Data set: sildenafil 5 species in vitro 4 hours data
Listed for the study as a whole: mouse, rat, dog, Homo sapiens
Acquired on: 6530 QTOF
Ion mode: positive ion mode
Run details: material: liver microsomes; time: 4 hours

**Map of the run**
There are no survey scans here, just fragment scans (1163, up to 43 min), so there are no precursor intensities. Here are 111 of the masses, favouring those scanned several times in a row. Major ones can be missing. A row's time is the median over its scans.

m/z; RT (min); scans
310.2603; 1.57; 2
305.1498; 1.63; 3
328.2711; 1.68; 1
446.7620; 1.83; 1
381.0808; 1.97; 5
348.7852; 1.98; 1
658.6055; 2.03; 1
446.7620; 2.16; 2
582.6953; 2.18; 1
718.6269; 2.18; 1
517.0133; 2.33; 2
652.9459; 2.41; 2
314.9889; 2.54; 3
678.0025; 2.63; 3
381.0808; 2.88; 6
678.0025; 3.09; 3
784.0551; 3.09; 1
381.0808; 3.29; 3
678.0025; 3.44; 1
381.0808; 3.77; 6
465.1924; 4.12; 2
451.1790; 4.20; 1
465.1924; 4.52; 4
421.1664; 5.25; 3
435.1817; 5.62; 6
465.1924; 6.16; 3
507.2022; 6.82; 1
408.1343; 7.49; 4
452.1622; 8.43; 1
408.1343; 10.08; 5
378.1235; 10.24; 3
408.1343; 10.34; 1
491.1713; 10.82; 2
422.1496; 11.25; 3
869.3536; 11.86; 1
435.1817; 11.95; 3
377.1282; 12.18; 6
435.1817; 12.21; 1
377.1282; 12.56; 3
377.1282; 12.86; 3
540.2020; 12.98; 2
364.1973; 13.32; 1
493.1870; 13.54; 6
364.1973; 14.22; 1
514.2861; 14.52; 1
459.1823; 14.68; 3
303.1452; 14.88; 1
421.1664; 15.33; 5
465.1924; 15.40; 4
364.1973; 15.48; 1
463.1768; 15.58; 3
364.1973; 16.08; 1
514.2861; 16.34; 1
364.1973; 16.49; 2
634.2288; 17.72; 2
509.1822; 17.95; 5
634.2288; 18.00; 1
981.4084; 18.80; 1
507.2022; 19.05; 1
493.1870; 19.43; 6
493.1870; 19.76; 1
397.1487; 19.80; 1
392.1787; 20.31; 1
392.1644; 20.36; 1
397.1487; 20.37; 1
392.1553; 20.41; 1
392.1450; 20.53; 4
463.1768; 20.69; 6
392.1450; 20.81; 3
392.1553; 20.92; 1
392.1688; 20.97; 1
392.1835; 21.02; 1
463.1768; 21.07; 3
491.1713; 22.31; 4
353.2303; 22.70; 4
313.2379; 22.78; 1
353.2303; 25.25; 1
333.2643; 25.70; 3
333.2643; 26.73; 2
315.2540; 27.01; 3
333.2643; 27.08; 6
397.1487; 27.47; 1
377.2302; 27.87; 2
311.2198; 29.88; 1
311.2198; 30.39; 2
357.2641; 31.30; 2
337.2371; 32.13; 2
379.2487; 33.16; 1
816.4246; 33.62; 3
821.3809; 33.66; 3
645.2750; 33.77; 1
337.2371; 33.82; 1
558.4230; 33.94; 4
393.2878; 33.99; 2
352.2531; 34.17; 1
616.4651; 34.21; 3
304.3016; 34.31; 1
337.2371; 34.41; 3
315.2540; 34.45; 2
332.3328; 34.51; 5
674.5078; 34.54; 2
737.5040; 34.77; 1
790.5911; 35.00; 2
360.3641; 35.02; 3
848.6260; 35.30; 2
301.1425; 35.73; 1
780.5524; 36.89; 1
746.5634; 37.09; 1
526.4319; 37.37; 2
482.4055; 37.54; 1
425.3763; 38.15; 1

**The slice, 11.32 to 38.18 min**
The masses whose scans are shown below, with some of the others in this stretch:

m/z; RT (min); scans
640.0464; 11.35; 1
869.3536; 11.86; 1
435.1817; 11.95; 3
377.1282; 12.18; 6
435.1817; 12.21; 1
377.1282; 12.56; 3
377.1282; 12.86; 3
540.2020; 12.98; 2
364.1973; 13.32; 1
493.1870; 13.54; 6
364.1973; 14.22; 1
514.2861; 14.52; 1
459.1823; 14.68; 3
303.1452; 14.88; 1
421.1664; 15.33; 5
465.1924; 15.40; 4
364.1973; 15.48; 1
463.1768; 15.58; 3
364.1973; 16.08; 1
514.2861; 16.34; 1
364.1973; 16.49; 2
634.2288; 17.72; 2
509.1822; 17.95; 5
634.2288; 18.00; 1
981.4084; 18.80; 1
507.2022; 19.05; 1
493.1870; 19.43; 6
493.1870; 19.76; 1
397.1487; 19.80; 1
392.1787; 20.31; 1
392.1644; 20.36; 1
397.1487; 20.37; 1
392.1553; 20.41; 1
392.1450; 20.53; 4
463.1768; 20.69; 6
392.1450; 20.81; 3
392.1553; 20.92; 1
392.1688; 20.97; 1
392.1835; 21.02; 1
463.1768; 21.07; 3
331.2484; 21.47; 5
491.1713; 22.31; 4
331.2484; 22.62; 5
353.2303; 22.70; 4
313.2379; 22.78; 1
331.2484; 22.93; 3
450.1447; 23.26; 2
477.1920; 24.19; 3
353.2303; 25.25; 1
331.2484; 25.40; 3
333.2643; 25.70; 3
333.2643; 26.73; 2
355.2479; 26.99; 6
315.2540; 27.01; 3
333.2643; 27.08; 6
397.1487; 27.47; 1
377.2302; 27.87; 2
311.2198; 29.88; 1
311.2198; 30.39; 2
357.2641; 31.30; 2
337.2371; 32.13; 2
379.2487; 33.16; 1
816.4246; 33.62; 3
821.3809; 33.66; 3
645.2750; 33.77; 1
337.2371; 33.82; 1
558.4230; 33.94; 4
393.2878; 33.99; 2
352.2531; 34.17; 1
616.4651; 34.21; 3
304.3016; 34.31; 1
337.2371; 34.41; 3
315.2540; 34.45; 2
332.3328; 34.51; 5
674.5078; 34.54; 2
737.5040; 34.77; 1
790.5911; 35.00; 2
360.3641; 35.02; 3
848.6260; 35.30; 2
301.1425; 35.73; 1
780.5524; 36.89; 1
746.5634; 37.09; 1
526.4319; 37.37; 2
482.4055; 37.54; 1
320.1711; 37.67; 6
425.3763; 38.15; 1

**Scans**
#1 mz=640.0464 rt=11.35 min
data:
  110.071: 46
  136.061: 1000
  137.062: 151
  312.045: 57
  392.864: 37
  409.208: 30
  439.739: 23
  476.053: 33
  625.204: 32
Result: [M+H]+ of C15H24N5O17P3; a weak lead is Nc1ncnc2c1ncn2C1OC(COP(=O)(O)OP(=O)(O)OCC(O)C(O)C(O)C=O)C(O)C1OP(=O)(O)O or something close to it. Confidence 0.52.
Chance of each structure for C15H24N5O17P3 [M+H]+:
- Nc1ncnc2c1ncn2C1OC(COP(=O)(O)OP(=O)(O)OCC(O)C(O)C(O)C=O)C(O)C1OP(=O)(O)O 6%
- Nc1ncnc2c1ncn2C1OC(COP(=O)(O)OP(=O)(O)OCC2OC(O)C(O)C2O)C(O)C1OP(=O)(O)O 5%
- ADP-ribose 2'-phosphate, Nc1ncnc2c1ncn2C1OC(COP(=O)(O)OP(=O)(O)OC2OC(CO)C(O)C2O)C(O)C1OP(=O)(O)O 3%
- other 86%
Assigned peaks:
- 312.045 C4H15N3O11P+

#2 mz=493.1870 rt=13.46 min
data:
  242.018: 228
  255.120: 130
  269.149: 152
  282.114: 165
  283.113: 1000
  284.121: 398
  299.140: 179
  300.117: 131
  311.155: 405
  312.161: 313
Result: Tentative composition C21H29N6O6S+. Confidence 0.57.
Assigned peaks:
- 269.149 C11H19N5O3+•
- 283.113 C13H19N2O3S+
- 300.117 C14H16N6S+•
- 311.155 C14H23N4O2S+

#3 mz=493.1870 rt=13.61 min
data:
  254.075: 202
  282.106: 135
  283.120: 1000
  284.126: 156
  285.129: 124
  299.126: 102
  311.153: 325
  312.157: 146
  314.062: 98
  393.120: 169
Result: Tentative composition C21H29N6O6S+. Confidence 0.57.
Chance of each structure for C21H28N6O6S [M+H]+:
- CCCc1nn(C)c2c(=O)[nH]c(-c3cc(S(=O)(=O)NCCNCC(=O)O)ccc3OCC)nc12 7%
- CCCc1nc(C)c2c(=O)[nH]c(-c3cc(S(=O)(=O)NCCNCC)ccc3OCC(=O)O)nn12 (in silico) 3%
- other 90%
Assigned peaks:
- 254.075 C14H12N3S+
- 282.106 C16H16N3S+

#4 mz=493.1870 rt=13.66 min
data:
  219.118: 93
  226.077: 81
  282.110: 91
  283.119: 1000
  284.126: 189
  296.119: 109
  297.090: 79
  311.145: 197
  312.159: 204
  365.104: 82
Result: Tentative composition C21H29N6O6S+. Confidence 0.57.
Chance of each structure for C21H28N6O6S [M+H]+:
- CCCc1nn(C)c2c(=O)[nH]c(-c3cc(S(=O)(=O)NCCNCC(=O)O)ccc3OCC)nc12 7%
- CCCc1nc(C)c2c(=O)[nH]c(-c3cc(S(=O)(=O)NCCNCC)ccc3OCC(=O)O)nn12 (in silico) 3%
- other 90%
Assigned peaks:
- 219.118 C17H15+
- 226.077 C8H12N5OS+
- 282.110 C12H16N3O5+
- 311.145 C18H21N3S+•
- 365.104 C14H17N6O4S+

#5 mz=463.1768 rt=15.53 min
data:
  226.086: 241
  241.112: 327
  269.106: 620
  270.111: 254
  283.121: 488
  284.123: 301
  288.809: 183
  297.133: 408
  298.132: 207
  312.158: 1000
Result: Ion C20H27N6O5S+, likely [M+H]+ of C20H26N6O5S; structure open. Confidence 0.74.
Chance of each structure for C20H26N6O5S [M+H]+:
- CCCc1nc(C)c2c(=O)[nH]c(-c3cc(S(=O)(=O)N(C)CC(N)=O)ccc3OCC)nn12 13%
- CCCc1nc(C)c2c(=O)[nH]c(-c3cc(S(=O)(=O)NCCNC=O)ccc3OCC)nn12 (in silico) 11%
- other 76%
Assigned peaks:
- 241.112 C9H21O5S+
- 284.123 C16H18N3S+
- 297.133 C13H19N3O5+•

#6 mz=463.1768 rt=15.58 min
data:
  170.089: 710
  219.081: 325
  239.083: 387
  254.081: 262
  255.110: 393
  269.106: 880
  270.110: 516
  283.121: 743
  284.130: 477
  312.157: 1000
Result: Tentative composition C20H27N6O5S+. Confidence 0.59.
Chance of each structure for C20H26N6O5S [M+H]+:
- CCCc1nc(C)c2c(=O)[nH]c(-c3cc(S(=O)(=O)NCCNC=O)ccc3OCC)nn12 (in silico) 11%
- other 89%
Assigned peaks:
- 255.110 C10H15N4O4+
- 284.130 C17H18NO3+
- 312.157 C14H22N3O5+

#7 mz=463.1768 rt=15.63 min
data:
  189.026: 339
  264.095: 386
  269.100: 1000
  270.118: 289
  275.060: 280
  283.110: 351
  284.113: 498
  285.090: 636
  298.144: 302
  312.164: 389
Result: Tentative composition C20H27N6O5S+. A better scan would help confirm this. Confidence 0.68.
Chance of each structure for C20H26N6O5S [M+H]+:
- CCCc1nc(C)c2c(=O)[nH]c(-c3cc(S(=O)(=O)N(C)CC(N)=O)ccc3OCC)nn12 8%
- CCCc1nc(C)c2c(=O)[nH]c(-c3cc(S(=O)(=O)NCCNC=O)ccc3OCC)nn12 (in silico) 7%
- other 85%
Assigned peaks:
- 189.026 C4H5N4O5+
- 264.095 C13H16N2O2S+•
- 275.060 C12H11N4O2S+
- 283.110 C11H17N5O2S+•
- 284.113 C11H16N4O5+•

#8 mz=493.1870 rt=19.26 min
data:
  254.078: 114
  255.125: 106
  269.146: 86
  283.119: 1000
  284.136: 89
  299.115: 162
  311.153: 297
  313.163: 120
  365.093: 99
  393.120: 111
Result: Tentative composition C21H29N6O6S+. Confidence 0.57.
Assigned peaks:
- 254.078 C10H12N3O5+
- 255.125 C14H15N4O+
- 284.136 C11H18N5O4+
- 365.093 C15H17N4O5S+

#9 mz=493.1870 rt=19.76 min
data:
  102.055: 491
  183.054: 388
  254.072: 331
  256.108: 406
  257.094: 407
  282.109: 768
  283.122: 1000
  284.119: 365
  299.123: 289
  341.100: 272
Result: Tentative composition C21H29N6O6S+. Confidence 0.57.
Assigned peaks:
- 102.055 C4H8NO2+
- 256.108 C6H18N5O4S+
- 282.109 C12H16N3O5+
- 283.122 C11H23O6S+
- 299.123 C17H19N2OS+
- 341.100 C15H13N6O4+

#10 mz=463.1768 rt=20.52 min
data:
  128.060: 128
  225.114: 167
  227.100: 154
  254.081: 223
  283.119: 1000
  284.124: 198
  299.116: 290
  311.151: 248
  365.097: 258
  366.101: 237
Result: Tentative composition C20H27N6O5S+. Confidence 0.57.
Chance of each structure for C20H26N6O5S [M+H]+:
- CCCc1nc(C)c2c(=O)[nH]c(-c3cc(S(=O)(=O)NCCNC=O)ccc3OCC)nn12 (in silico) 11%
- other 89%
Assigned peaks:
- 299.116 C15H15N4O3+
- 366.101 C15H18N4O5S+•

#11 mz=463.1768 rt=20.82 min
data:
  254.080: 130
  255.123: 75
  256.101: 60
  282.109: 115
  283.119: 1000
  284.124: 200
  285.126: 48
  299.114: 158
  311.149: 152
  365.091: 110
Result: Tentative composition C20H27N6O5S+. A better scan would help confirm this. Confidence 0.64.
Chance of each structure for C20H26N6O5S [M+H]+:
- CCCc1nc(C)c2c(=O)[nH]c(-c3cc(S(=O)(=O)NCCNC=O)ccc3OCC)nn12 (in silico) 11%
- other 89%
Assigned peaks:
- 255.123 C13H19O5+
- 256.101 C12H18NO3S+
- 311.149 C14H21N3O5+•

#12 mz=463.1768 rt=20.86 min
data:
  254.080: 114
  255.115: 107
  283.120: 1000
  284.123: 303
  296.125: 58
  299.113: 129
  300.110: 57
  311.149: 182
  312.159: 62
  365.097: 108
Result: Tentative composition C20H27N6O5S+. A better scan would help confirm this. Confidence 0.64.
Chance of each structure for C20H26N6O5S [M+H]+:
- CCCc1nc(C)c2c(=O)[nH]c(-c3cc(S(=O)(=O)NCCNC=O)ccc3OCC)nn12 (in silico) 11%
- other 89%
Assigned peaks:
- 296.125 C13H18N3O5+
- 300.110 C14H14N5O3+
- 311.149 C14H21N3O5+•

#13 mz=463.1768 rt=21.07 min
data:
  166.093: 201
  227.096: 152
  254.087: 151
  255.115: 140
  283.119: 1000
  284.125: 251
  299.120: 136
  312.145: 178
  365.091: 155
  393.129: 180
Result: Tentative composition C20H27N6O5S+. A better scan would help confirm this. Confidence 0.64.
Chance of each structure for C20H26N6O5S [M+H]+:
- CCCc1nc(C)c2c(=O)[nH]c(-c3cc(S(=O)(=O)NCCNC=O)ccc3OCC)nn12 (in silico) 11%
- other 89%
Assigned peaks:
- 283.119 C7H19N6O4S+

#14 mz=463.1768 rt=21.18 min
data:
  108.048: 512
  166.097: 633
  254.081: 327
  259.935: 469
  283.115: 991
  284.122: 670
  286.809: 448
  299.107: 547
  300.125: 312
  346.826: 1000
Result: Tentative composition C20H27N6O5S+. A better scan would help confirm this. Confidence 0.69.
Chance of each structure for C20H26N6O5S [M+H]+:
- CCCc1nc(C)c2c(=O)[nH]c(-c3cc(S(=O)(=O)NCCNC=O)ccc3OCC)nn12 (in silico) 12%
- other 88%
Assigned peaks:
- 108.048 C3H10NOS+
- 166.097 C8H12N3O+
- 254.081 C7H16N3O5S+
- 284.122 C16H18N3S+
- 299.107 C13H19N2O4S+

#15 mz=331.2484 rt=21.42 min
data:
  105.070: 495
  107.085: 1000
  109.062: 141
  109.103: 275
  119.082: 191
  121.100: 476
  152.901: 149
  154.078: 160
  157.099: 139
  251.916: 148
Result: Tentative composition C18H35O5+.

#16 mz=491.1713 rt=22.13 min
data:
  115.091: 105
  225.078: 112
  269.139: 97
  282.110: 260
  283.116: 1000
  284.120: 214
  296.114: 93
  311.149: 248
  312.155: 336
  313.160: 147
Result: Tentative composition C21H27N6O6S+. Confidence 0.55.
Assigned peaks:
- 282.110 C12H16N3O5+
- 296.114 C14H18NO6+
- 311.149 C14H21N3O5+•
- 312.155 C18H22N3S+

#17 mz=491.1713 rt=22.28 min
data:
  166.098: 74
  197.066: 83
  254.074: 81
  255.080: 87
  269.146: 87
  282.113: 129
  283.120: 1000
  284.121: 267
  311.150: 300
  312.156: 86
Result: Ion C21H27N6O6S+, likely [M+H]+ of C21H26N6O6S; structure open. A better scan would help confirm this. Confidence 0.71.
Assigned peaks:
- 166.098 C8H12N3O+

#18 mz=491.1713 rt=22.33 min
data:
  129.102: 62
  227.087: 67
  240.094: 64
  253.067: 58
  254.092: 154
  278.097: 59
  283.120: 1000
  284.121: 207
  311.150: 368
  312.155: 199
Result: Tentative composition C21H27N6O6S+. Confidence 0.54.
Assigned peaks:
- 278.097 C13H16N3O2S+
- 283.120 C15H15N4O2+

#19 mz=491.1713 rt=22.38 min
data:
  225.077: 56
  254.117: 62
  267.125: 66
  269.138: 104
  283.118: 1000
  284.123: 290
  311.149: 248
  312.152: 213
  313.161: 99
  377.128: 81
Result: Ion C21H27N6O6S+, likely [M+H]+ of C21H26N6O6S; structure open. Confidence 0.77.
Assigned peaks:
- 269.138 C12H19N3O4+•
- 283.118 C14H19O6+
- 311.149 C16H23O6+
- 312.152 C15H24N2O3S+•
- 377.128 C17H21N4O4S+

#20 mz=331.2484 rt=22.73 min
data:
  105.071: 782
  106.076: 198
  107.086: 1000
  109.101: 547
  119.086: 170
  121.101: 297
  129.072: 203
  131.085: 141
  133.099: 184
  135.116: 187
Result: Tentative composition C18H35O5+. This ion alone may not settle the call. Confidence 0.79.
Assigned peaks:
- 107.086 C8H11+
- 109.101 C8H13+
- 119.086 C9H11+
- 121.101 C9H13+
- 131.085 C10H11+

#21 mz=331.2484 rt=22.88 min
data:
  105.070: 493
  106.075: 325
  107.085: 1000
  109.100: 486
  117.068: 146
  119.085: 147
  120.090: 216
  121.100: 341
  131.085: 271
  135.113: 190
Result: Tentative composition C18H35O5+. This ion alone may not settle the call.

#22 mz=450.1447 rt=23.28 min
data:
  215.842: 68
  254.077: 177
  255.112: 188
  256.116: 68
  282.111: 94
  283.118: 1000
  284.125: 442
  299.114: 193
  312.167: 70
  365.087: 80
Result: Tentative composition C19H24N5O6S+. Confidence 0.53.
Chance of each structure for C19H23N5O6S [M+H]+:
- CCCc1nc(C)c2c(=O)[nH]c(-c3cc(S(=O)(=O)NCC(=O)O)ccc3OCC)nn12 13%
- other 87%
Assigned peaks:
- 254.077 C16H14OS+•
- 283.118 C14H19O6+
- 284.125 C12H18N3O5+

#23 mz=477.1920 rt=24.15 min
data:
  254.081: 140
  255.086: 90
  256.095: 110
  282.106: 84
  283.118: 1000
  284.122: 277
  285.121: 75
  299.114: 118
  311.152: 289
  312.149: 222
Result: Tentative composition C21H29N6O5S+. Confidence 0.57.
Chance of each structure for C21H28N6O5S [M+H]+:
- CCCc1nc(C)c2c(=O)[nH]c(-c3cc(S(=O)(=O)NCCNC(C)=O)ccc3OCC)nn12 (in silico) 8%
- CCOc1ccc(S(=O)(=O)N2CC[N+]([O-])(CC)CC2)cc1-c1nn2c(C)nc(C)c2c(=O)[nH]1 (in silico) 3%
- other 89%
Assigned peaks:
- 282.106 C16H16N3S+
- 283.118 C12H17N3O5+•
- 299.114 C7H19N6O5S+
- 312.149 C18H20N2O3+•

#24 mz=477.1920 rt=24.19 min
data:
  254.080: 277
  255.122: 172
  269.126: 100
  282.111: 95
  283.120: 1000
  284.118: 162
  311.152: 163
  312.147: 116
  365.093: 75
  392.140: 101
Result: Ion C21H29N6O5S+, likely [M+H]+ of C21H28N6O5S; structure open. Confidence 0.74.
Chance of each structure for C21H28N6O5S [M+H]+:
- CCCc1nc(C)c2c(=O)[nH]c(-c3cc(S(=O)(=O)NCCNC(C)=O)ccc3OCC)nn12 (in silico) 13%
- other 87%
Assigned peaks:
- 312.147 C16H18N5O2+
- 365.093 C15H17N4O5S+
- 392.140 C17H22N5O4S+ (C4H7NO lost)

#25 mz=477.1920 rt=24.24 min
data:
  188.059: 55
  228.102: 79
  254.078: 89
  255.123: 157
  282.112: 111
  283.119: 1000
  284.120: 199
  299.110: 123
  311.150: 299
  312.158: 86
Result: Tentative composition C21H29N6O5S+. Confidence 0.57.
Assigned peaks:
- 254.078 C10H12N3O5+
- 255.123 C13H19O5+
- 311.150 C9H23N6O4S+

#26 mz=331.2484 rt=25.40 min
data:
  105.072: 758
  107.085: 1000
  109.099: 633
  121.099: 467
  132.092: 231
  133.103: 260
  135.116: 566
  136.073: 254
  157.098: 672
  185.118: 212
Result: Tentative composition C18H35O5+. A better scan would help confirm this. Much of the strong signal is not assigned to this ion.

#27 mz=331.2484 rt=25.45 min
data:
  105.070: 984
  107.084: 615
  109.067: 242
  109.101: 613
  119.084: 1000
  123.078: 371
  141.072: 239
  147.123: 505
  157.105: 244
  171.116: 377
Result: Tentative composition C18H35O5+. A better scan would help confirm this. Much of the strong signal is not assigned to this ion.

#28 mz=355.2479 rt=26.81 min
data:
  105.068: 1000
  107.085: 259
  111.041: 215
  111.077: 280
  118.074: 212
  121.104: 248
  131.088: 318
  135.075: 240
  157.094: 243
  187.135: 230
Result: Tentative composition C20H35O5+. Much of the strong signal is not assigned to this ion.

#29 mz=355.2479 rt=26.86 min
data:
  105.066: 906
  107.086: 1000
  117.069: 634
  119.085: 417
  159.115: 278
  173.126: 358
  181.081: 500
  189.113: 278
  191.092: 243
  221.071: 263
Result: Tentative composition C20H35O5+. Much of the strong signal is not assigned to this ion.

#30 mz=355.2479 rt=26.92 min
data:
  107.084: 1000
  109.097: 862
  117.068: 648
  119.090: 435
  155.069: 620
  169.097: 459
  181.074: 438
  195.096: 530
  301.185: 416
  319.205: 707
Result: Tentative composition C20H35O5+. Much of the strong signal is not assigned to this ion.

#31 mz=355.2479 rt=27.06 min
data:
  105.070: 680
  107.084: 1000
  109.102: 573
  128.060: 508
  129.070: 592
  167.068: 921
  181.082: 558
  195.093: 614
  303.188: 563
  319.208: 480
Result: Tentative composition C20H35O5+. Much of the strong signal is not assigned to this ion.

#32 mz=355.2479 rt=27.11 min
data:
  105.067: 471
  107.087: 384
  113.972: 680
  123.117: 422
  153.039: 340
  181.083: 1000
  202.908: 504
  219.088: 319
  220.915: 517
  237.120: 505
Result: Tentative composition C20H35O5+. Much of the strong signal is not assigned to this ion.

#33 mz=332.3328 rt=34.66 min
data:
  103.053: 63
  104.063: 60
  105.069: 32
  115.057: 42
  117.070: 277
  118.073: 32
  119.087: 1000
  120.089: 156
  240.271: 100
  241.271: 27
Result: [M]+ of C23H42N; a weak lead is dodecyl-[(4-ethylphenyl)methyl]-dimethylazanium, CCCCCCCCCCCC[N+](C)(C)Cc1ccc(CC)cc1 or something close to it. Confidence 0.56.
Assigned peaks:
- 117.070 C9H9+
- 119.087 C9H11+

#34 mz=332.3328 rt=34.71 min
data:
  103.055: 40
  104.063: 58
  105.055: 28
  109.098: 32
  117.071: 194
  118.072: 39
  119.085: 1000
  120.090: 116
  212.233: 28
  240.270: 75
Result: [M]+ of C23H42N; a weak lead is dodecyl-[(4-ethylphenyl)methyl]-dimethylazanium, CCCCCCCCCCCC[N+](C)(C)Cc1ccc(CC)cc1 or something close to it. Confidence 0.56.
Assigned peaks:
- 117.071 C9H9+
- 119.085 C9H11+
- 240.270 C16H34N+ (C7H8 lost)

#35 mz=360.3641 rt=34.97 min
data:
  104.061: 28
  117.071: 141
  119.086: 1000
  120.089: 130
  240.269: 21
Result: [M]+ of C25H46N; a weak lead is (4-ethylphenyl)methyl-dimethyl-tetradecylazanium, CCCCCCCCCCCCCC[N+](C)(C)Cc1ccc(CC)cc1 or something close to it. Confidence 0.51. Likely class: Benzene and substituted derivatives. A better scan would help confirm this.
Assigned peaks:
- 117.071 C9H9+
- 119.086 C9H11+

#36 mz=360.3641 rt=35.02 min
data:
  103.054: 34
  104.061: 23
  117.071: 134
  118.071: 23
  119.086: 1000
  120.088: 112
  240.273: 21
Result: [M]+ of C25H46N; a weak lead is (4-ethylphenyl)methyl-dimethyl-tetradecylazanium, CCCCCCCCCCCCCC[N+](C)(C)Cc1ccc(CC)cc1 or something close to it. A better scan would help confirm this. Confidence 0.52.
Assigned peaks:
- 117.071 C9H9+
- 119.086 C9H11+

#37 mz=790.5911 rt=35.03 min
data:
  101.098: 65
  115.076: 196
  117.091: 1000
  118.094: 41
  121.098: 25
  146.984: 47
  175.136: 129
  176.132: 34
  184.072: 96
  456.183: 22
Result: Tentative composition C39H84NO14+. A better scan would help confirm this. Confidence 0.68.
Chance of each structure for C39H80O14 [M+NH4]+:
- CC(O)COC(C)COC(C)COC(C)COC(C)COC(C)COC(C)COC(C)COC(C)COC(C)COC(C)COC(C)COC(C)CO 32%
- other 68%
Assigned peaks:
- 115.076 C6H11O2+
- 117.091 C6H13O2+
- 175.136 C12H17N+•

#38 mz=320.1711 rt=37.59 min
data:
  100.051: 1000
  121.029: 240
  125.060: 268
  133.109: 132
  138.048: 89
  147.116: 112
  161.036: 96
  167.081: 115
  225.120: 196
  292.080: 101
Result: Tentative composition C15H22N5O3+. Confidence 0.54.
Assigned peaks:
- 100.051 C3H6N3O+
- 121.029 C7H5O2+
- 125.060 C7H9O2+
- 133.109 C4H13N4O+
- 161.036 C8H5N2O2+
- 167.081 C6H9N5O+•

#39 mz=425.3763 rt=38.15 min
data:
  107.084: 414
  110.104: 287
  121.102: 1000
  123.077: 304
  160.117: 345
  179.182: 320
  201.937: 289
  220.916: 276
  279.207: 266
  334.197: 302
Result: Tentative composition C30H49O+. Much of the strong signal is not assigned to this ion.

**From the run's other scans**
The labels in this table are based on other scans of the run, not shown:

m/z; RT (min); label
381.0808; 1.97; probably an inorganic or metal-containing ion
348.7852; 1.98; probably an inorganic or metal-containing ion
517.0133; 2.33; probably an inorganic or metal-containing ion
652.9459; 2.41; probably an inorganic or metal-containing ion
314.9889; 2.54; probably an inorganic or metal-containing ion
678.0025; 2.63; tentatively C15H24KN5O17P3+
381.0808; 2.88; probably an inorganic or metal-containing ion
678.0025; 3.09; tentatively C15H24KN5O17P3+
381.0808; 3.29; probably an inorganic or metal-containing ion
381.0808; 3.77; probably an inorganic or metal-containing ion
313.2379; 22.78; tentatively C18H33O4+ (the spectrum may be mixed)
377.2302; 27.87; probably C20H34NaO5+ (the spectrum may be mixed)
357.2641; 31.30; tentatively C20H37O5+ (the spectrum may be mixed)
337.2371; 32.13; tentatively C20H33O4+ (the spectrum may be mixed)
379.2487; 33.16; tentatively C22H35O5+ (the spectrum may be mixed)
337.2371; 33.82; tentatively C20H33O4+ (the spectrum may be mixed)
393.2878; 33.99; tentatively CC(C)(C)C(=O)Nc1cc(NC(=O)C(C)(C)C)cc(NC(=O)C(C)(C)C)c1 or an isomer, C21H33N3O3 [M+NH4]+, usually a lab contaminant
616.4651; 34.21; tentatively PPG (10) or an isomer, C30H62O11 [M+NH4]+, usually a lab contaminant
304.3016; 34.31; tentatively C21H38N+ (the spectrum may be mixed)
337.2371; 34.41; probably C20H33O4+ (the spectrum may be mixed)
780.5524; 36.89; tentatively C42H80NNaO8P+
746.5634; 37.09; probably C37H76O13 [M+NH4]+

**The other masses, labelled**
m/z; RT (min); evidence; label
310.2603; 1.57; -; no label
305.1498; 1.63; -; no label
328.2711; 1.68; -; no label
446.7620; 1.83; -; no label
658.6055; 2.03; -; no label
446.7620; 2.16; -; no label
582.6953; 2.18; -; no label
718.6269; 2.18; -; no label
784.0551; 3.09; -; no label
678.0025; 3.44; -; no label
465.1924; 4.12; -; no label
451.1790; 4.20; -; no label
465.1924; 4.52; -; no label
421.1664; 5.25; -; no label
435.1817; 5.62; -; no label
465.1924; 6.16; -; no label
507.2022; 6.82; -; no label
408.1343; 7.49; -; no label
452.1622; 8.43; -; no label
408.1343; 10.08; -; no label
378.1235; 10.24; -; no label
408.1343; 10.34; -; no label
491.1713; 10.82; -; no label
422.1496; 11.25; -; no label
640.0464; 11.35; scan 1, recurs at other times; tentatively Nc1ncnc2c1ncn2C1OC(COP(=O)(O)OP(=O)(O)OCC(O)C(O)C(O)C=O)C(O)C1OP(=O)(O)O or an isomer, C15H24N5O17P3 [M+H]+ (perhaps background, or a peak's tail)
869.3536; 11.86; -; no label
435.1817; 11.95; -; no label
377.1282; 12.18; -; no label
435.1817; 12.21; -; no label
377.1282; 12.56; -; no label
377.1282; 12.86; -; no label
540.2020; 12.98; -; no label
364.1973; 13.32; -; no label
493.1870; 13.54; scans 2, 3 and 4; tentatively C21H29N6O6S+
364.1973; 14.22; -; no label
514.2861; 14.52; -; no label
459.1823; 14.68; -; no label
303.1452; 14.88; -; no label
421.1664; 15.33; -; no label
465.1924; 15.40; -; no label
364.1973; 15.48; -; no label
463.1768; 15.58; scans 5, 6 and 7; probably C20H26N6O5S [M+H]+
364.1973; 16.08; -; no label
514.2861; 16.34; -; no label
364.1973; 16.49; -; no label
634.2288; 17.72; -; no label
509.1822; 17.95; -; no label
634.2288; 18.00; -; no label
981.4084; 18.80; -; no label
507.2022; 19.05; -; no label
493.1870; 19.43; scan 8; tentatively C21H29N6O6S+
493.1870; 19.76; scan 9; tentatively C21H29N6O6S+
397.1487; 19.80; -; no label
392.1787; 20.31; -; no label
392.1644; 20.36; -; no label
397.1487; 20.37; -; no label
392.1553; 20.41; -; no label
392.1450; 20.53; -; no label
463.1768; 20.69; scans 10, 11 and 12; tentatively C20H27N6O5S+
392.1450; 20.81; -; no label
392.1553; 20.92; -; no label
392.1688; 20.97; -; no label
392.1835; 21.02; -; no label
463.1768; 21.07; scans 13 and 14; tentatively C20H27N6O5S+
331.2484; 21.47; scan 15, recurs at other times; tentatively C18H35O5+ (perhaps background, or a peak's tail)
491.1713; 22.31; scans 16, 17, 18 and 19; probably C21H26N6O6S [M+H]+
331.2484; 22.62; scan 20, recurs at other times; tentatively C18H35O5+ (perhaps background, or a peak's tail)
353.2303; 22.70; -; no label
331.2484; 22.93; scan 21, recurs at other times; tentatively C18H35O5+ (perhaps background, or a peak's tail)
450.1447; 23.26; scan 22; tentatively C19H24N5O6S+
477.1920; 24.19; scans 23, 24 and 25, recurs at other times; probably C21H28N6O5S [M+H]+ (perhaps background, or a peak's tail)
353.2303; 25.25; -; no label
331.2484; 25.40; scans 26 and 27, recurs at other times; tentatively C18H35O5+ (the spectrum may be mixed) (perhaps background, or a peak's tail)
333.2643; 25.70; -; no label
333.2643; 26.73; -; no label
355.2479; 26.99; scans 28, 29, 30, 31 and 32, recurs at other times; tentatively C20H35O5+ (the spectrum may be mixed) (perhaps background, or a peak's tail)
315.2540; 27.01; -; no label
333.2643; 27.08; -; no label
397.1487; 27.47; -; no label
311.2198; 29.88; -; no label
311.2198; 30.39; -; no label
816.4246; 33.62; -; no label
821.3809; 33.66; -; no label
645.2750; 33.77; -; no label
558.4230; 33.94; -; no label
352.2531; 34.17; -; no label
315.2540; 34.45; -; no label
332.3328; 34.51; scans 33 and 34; tentatively dodecyl-[(4-ethylphenyl)methyl]-dimethylazanium or an isomer, C23H42N [M]+, usually a lab contaminant
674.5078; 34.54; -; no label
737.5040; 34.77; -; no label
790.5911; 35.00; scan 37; tentatively C39H84NO14+
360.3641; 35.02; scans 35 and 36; tentatively (4-ethylphenyl)methyl-dimethyl-tetradecylazanium or an isomer, C25H46N [M]+, usually a lab contaminant
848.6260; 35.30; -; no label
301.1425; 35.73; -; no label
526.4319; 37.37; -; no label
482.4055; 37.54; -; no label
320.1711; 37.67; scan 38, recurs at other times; tentatively C15H22N5O3+ (perhaps background, or a peak's tail)
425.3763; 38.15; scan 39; tentatively C30H49O+ (the spectrum may be mixed)